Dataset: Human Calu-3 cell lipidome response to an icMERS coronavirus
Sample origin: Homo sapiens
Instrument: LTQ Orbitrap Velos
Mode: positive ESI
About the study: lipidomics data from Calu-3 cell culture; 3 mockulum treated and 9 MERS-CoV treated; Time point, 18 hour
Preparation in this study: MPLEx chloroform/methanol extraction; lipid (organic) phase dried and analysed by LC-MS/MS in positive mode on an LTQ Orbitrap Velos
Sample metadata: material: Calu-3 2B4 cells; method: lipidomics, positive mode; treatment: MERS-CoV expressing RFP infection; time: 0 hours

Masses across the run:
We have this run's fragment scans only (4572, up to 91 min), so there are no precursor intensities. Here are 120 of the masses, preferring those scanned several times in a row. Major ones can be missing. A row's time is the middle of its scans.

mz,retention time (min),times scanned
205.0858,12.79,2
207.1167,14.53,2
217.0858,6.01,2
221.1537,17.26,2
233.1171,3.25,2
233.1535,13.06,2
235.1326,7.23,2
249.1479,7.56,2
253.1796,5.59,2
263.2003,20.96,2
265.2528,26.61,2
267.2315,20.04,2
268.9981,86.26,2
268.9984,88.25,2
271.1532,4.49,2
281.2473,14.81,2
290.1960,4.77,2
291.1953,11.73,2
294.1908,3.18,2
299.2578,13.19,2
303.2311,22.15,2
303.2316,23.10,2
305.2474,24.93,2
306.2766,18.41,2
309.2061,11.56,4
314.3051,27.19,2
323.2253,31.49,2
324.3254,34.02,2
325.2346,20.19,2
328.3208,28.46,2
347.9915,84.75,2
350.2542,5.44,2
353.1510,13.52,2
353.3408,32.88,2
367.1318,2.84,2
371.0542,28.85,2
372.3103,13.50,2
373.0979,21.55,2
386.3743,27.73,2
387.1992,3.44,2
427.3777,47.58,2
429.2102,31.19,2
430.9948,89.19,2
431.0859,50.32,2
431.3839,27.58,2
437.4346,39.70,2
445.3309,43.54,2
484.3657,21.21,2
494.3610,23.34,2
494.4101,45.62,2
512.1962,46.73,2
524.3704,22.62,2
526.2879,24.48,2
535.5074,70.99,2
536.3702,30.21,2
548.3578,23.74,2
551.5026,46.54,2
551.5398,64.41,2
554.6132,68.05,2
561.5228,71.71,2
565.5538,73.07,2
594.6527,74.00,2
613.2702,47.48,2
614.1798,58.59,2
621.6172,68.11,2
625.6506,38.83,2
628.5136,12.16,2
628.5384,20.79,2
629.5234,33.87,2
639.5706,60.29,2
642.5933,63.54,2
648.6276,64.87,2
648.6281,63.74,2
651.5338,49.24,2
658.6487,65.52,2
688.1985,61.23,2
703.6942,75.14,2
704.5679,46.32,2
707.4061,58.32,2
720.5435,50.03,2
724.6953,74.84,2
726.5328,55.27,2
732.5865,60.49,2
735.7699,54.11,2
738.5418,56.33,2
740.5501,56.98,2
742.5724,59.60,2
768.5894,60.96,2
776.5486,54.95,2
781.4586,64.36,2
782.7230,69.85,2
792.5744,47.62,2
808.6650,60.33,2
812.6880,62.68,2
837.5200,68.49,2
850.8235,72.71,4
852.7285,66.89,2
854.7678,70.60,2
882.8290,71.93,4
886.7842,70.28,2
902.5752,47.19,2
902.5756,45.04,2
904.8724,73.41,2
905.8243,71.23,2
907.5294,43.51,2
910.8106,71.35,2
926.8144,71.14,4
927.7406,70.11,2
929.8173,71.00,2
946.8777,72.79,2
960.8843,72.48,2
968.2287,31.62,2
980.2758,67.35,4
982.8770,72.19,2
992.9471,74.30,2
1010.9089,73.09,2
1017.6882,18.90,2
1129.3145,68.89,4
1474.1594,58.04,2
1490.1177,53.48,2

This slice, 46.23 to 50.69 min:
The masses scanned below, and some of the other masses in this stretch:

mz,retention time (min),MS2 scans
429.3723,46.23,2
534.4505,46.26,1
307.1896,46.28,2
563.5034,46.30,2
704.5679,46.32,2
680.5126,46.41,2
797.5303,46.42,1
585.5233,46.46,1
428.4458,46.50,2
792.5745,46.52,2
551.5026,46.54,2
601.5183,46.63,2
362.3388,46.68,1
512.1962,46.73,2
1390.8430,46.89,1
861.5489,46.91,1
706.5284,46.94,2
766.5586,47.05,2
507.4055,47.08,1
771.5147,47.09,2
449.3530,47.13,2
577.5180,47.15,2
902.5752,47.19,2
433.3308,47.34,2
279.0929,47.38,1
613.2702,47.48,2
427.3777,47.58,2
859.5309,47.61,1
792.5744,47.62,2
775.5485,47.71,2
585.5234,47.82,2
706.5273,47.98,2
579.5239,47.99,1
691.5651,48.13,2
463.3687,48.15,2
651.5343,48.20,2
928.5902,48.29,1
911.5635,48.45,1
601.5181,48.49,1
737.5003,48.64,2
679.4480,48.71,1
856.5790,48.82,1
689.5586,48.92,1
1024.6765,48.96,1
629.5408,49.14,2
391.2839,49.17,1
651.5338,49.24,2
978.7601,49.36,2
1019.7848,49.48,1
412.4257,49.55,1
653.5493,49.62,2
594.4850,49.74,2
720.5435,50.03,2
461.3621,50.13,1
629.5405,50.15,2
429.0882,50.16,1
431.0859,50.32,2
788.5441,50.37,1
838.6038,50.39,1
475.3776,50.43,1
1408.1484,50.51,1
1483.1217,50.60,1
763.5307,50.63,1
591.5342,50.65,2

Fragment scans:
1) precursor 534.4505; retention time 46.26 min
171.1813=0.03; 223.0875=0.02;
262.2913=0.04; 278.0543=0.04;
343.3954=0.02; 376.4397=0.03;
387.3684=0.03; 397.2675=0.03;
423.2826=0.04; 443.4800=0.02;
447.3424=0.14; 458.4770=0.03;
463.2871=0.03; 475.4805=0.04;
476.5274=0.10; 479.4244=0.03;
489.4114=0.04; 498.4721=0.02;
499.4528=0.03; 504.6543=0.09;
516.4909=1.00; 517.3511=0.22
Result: The ion is C33H60NO4+. A better scan would help confirm this. Much of the strong signal is not assigned to this ion.

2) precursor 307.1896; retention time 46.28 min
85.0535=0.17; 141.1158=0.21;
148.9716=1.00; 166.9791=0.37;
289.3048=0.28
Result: The ion is C18H27O4+. A better scan would help confirm this. Much of the strong signal is not assigned to this ion.

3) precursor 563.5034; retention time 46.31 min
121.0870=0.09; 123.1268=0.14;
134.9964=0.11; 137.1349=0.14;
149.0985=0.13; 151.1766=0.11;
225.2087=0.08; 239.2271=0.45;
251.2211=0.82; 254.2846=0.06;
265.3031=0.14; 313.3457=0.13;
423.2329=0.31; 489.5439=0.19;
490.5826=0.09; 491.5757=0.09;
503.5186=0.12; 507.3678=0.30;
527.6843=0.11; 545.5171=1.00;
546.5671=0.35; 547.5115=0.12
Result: The ion is C36H67O4+. A better scan would help confirm this.

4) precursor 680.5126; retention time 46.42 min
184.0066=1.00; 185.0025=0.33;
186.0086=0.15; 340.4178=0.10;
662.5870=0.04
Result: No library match. Tentative formulas, best first: C36H76NO6P2+, score 0.13.

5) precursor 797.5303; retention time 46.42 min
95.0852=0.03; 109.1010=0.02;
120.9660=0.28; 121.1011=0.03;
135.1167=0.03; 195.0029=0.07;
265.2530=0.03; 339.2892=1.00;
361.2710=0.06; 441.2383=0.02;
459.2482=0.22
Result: Tentative composition C42H79NaO10P+.
Annotated peaks: 195.0029 C3H9NaO6P+; 339.2892 C21H39O3+; 361.2710 C21H38NaO3+; 459.2482 C21H41NaO7P+

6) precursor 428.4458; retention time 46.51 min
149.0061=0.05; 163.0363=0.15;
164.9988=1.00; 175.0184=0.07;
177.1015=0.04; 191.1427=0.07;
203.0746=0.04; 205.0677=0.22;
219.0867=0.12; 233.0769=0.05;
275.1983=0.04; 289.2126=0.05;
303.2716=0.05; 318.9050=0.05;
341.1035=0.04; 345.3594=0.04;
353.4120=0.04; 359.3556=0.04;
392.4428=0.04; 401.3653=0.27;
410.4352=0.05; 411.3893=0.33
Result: The ion is C27H58NO2+. A better scan would help confirm this.

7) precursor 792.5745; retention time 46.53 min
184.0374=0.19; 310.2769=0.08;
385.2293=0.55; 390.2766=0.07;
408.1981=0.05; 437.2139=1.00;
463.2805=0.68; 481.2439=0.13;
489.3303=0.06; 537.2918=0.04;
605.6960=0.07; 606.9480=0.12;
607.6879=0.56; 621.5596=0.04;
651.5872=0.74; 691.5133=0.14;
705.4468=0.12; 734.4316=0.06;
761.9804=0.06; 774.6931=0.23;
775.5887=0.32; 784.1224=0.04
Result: Tentative composition C42H83NO10P+.

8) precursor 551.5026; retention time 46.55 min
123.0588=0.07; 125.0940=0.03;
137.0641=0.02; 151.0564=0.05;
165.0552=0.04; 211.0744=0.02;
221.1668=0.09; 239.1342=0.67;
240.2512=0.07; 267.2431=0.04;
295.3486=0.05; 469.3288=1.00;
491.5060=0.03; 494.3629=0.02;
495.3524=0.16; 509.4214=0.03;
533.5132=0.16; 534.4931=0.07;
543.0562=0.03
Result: The ion is C35H67O4+. A better scan would help confirm this.

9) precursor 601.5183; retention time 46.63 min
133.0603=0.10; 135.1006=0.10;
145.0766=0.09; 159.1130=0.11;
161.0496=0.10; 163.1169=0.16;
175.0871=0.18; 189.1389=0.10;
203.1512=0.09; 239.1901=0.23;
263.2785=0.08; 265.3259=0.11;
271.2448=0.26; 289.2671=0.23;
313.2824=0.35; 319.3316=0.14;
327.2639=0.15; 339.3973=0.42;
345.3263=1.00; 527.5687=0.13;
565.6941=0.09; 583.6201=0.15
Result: Tentative composition C39H69O4+.

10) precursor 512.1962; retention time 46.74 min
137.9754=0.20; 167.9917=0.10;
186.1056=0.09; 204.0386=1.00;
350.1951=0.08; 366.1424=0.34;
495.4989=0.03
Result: The ion is C20H34NO14+. A better scan would help confirm this. Much of the strong signal is not assigned to this ion.

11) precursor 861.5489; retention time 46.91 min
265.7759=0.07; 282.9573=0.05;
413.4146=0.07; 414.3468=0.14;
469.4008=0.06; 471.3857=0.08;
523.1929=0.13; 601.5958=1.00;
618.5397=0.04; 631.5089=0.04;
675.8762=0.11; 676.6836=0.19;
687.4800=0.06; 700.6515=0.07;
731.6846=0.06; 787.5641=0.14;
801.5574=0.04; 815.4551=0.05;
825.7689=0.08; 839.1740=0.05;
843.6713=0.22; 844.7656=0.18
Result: Tentative composition C45H82O13P+. This ion alone may not settle the call.

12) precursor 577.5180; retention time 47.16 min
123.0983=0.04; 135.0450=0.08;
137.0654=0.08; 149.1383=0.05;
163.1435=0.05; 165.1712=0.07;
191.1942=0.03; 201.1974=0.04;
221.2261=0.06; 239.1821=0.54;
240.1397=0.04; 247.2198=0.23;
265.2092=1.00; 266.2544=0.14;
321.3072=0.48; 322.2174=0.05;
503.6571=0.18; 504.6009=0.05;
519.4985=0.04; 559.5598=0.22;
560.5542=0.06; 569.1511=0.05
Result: The ion is C37H69O4+. A better scan would help confirm this.

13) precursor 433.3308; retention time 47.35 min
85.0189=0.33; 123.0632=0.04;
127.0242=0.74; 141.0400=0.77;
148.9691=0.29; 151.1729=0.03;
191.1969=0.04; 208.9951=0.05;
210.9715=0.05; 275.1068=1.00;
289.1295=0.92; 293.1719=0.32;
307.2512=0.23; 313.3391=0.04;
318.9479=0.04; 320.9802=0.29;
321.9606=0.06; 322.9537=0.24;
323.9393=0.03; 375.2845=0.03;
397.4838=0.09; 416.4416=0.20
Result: Tentative composition C27H45O4+. A better scan would help confirm this. Much of the strong signal is not assigned to this ion.

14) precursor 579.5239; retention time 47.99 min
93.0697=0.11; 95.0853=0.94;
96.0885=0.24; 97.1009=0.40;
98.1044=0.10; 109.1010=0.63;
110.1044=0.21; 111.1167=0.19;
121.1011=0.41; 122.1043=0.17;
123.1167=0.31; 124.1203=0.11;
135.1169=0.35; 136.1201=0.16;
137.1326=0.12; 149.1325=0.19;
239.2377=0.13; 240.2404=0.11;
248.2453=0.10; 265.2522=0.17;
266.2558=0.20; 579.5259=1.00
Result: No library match. Tentative formulas, best first: C39H67N2O+, score 0.16. Small ions: 149.1325 C11H17+, 137.1326 C10H17+, 135.1169 C10H15+, 123.1167 C9H15+, 121.1011 C9H13+, 111.1167 C8H15+, 109.1010 C8H13+, 97.1009 C7H13+, 95.0853 C7H11+, 93.0697 C7H9+.

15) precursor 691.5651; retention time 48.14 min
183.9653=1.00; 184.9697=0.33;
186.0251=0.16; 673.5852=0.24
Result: Likely inorganic or metal-containing ion. (p = 0.65)

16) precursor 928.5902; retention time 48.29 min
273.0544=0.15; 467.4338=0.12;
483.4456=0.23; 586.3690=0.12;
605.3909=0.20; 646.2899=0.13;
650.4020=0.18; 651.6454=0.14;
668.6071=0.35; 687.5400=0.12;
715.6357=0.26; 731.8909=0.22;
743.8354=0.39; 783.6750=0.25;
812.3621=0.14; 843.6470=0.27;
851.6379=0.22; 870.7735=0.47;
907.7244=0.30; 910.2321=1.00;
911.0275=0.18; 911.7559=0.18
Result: Tentative composition C49H87NO13P+. Much of the strong signal is not assigned to this ion.

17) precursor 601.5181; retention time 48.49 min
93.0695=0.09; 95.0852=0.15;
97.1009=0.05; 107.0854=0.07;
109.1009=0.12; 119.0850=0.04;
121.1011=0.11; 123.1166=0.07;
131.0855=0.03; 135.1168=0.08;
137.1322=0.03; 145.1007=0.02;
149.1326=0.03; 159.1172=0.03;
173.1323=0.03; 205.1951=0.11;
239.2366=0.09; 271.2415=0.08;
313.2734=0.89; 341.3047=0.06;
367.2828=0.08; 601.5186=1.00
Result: Ion C39H69O4+, likely [M+H-H2O]+ of C39H70O5; structure open. (p = 0.83).
Annotated peaks: 93.0695 C7H9+; 95.0852 C7H11+; 97.1009 C7H13+; 107.0854 C8H11+; 109.1009 C8H13+; 121.1011 C9H13+; 123.1166 C9H15+; 135.1168 C10H15+; 205.1951 C15H25+; 239.2366 C16H31O+; 271.2415 C20H31+; 313.2734 C19H37O3+; 341.3047 C21H41O3+; 367.2828 C22H39O4+; 601.5186 C39H69O4+ precursor

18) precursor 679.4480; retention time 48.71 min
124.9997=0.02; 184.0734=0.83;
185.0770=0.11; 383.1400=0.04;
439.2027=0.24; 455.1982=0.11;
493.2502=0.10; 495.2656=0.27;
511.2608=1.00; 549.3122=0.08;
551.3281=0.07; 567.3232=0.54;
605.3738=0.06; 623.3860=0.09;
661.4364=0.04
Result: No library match. Tentative formulas, best first: C44H59N2O4+, score 0.21.

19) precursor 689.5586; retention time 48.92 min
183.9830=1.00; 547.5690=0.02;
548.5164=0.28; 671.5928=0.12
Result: Likely inorganic or metal-containing ion. (p = 0.80)

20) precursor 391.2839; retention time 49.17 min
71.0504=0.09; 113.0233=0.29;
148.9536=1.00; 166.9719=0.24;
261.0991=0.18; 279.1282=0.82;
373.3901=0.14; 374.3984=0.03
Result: The ion is C24H39O4+. A better scan would help confirm this. Much of the strong signal is not assigned to this ion.

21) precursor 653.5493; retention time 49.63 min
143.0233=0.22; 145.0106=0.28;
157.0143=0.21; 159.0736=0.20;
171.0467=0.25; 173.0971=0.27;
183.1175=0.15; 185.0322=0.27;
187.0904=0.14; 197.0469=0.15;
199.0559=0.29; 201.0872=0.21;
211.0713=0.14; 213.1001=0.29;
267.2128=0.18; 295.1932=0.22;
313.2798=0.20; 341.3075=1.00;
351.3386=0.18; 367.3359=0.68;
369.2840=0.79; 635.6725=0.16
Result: The ion is C43H73O4+. A better scan would help confirm this.

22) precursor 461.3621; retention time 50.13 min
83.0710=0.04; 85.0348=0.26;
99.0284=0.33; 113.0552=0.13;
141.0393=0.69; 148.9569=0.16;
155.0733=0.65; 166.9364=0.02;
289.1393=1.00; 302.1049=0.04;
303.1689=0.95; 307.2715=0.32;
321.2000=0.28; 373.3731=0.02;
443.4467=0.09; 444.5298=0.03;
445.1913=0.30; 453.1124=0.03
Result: The ion is C29H49O4+. A better scan would help confirm this. Much of the strong signal is not assigned to this ion.

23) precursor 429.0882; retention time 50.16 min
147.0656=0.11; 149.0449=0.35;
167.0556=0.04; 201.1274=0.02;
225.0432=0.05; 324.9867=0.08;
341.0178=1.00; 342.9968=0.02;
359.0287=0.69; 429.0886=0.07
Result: Likely siloxane background ion. (p = 0.95)

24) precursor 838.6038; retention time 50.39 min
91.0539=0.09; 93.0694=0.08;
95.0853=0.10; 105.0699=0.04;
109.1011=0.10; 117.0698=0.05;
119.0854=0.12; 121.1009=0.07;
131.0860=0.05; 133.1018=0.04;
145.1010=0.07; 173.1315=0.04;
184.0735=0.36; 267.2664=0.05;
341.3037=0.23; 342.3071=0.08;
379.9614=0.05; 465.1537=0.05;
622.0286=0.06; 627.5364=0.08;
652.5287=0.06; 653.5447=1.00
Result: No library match. No confident formula. Small ions: 145.1010 C11H13+, 131.0860 C10H11+, 121.1009 C9H13+, 119.0854 C9H11+, 109.1011 C8H13+, 95.0853 C7H11+, 93.0694 C7H9+, 91.0539 C7H7+.

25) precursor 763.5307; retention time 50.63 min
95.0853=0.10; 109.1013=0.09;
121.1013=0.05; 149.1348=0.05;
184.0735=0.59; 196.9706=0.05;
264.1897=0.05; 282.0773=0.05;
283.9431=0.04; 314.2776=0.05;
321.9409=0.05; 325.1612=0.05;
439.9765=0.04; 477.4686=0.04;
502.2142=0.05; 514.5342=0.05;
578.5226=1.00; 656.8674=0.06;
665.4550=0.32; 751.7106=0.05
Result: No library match. No confident formula. Small ions: 109.1013 C8H13+, 95.0853 C7H11+.

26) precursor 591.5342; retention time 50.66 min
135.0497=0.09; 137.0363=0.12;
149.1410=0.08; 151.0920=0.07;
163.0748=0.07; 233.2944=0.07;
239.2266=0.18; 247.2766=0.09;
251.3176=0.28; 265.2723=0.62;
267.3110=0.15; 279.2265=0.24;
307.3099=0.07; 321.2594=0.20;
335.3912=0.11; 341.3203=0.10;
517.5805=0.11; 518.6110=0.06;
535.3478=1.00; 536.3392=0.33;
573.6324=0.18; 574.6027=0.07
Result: The ion is C38H71O4+. A better scan would help confirm this.

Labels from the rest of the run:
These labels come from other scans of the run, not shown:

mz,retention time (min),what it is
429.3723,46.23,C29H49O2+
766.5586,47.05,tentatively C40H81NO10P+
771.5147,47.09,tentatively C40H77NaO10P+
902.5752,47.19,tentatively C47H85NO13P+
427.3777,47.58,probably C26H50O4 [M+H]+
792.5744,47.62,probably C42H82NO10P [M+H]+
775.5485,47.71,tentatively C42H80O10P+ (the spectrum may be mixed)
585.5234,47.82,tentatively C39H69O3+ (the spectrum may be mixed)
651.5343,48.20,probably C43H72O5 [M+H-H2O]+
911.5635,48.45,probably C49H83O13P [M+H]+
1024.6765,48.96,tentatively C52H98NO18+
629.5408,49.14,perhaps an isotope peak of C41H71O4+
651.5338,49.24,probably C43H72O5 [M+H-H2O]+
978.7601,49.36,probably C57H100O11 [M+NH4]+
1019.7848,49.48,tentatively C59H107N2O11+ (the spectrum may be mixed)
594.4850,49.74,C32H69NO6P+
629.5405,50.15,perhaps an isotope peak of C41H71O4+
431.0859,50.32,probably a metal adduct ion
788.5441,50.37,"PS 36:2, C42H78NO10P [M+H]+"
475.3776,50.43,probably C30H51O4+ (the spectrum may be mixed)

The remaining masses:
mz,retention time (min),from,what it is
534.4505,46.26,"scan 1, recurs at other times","probably C33H60NO4+ (the spectrum may be mixed) (perhaps background, or a peak's tail)"
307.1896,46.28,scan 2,probably C18H27O4+ (the spectrum may be mixed)
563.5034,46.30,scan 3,probably C36H67O4+
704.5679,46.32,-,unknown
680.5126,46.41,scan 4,unknown
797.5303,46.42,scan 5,tentatively C42H79NaO10P+
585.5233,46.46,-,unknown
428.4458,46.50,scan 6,probably C27H58NO2+
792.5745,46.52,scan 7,tentatively C42H83NO10P+
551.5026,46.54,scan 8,probably C35H67O4+
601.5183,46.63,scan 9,tentatively C39H69O4+
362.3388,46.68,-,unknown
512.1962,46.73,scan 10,probably C20H34NO14+ (the spectrum may be mixed)
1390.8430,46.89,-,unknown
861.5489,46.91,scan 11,tentatively C45H82O13P+
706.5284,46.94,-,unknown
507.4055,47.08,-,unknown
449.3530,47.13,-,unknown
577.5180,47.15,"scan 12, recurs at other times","probably C37H69O4+ (perhaps background, or a peak's tail)"
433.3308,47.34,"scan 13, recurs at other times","tentatively C27H45O4+ (the spectrum may be mixed) (perhaps background, or a peak's tail)"
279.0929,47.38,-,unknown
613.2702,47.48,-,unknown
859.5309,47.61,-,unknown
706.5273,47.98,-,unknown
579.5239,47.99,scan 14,unknown
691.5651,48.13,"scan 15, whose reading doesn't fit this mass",unknown
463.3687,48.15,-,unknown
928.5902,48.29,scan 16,tentatively C49H87NO13P+ (the spectrum may be mixed)
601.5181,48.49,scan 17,probably C39H70O5 [M+H-H2O]+
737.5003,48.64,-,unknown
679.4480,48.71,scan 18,unknown
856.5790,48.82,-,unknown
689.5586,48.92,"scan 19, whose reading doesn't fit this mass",unknown
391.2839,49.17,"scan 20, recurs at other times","probably C24H39O4+ (the spectrum may be mixed) (perhaps background, or a peak's tail)"
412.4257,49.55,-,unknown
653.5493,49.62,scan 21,probably C43H73O4+
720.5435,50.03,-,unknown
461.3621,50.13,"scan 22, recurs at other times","probably C29H49O4+ (the spectrum may be mixed) (perhaps background, or a peak's tail)"
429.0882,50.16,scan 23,probably a siloxane background ion
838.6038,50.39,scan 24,unknown
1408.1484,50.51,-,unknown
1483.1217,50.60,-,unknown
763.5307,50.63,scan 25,unknown
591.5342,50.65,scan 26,probably C38H71O4+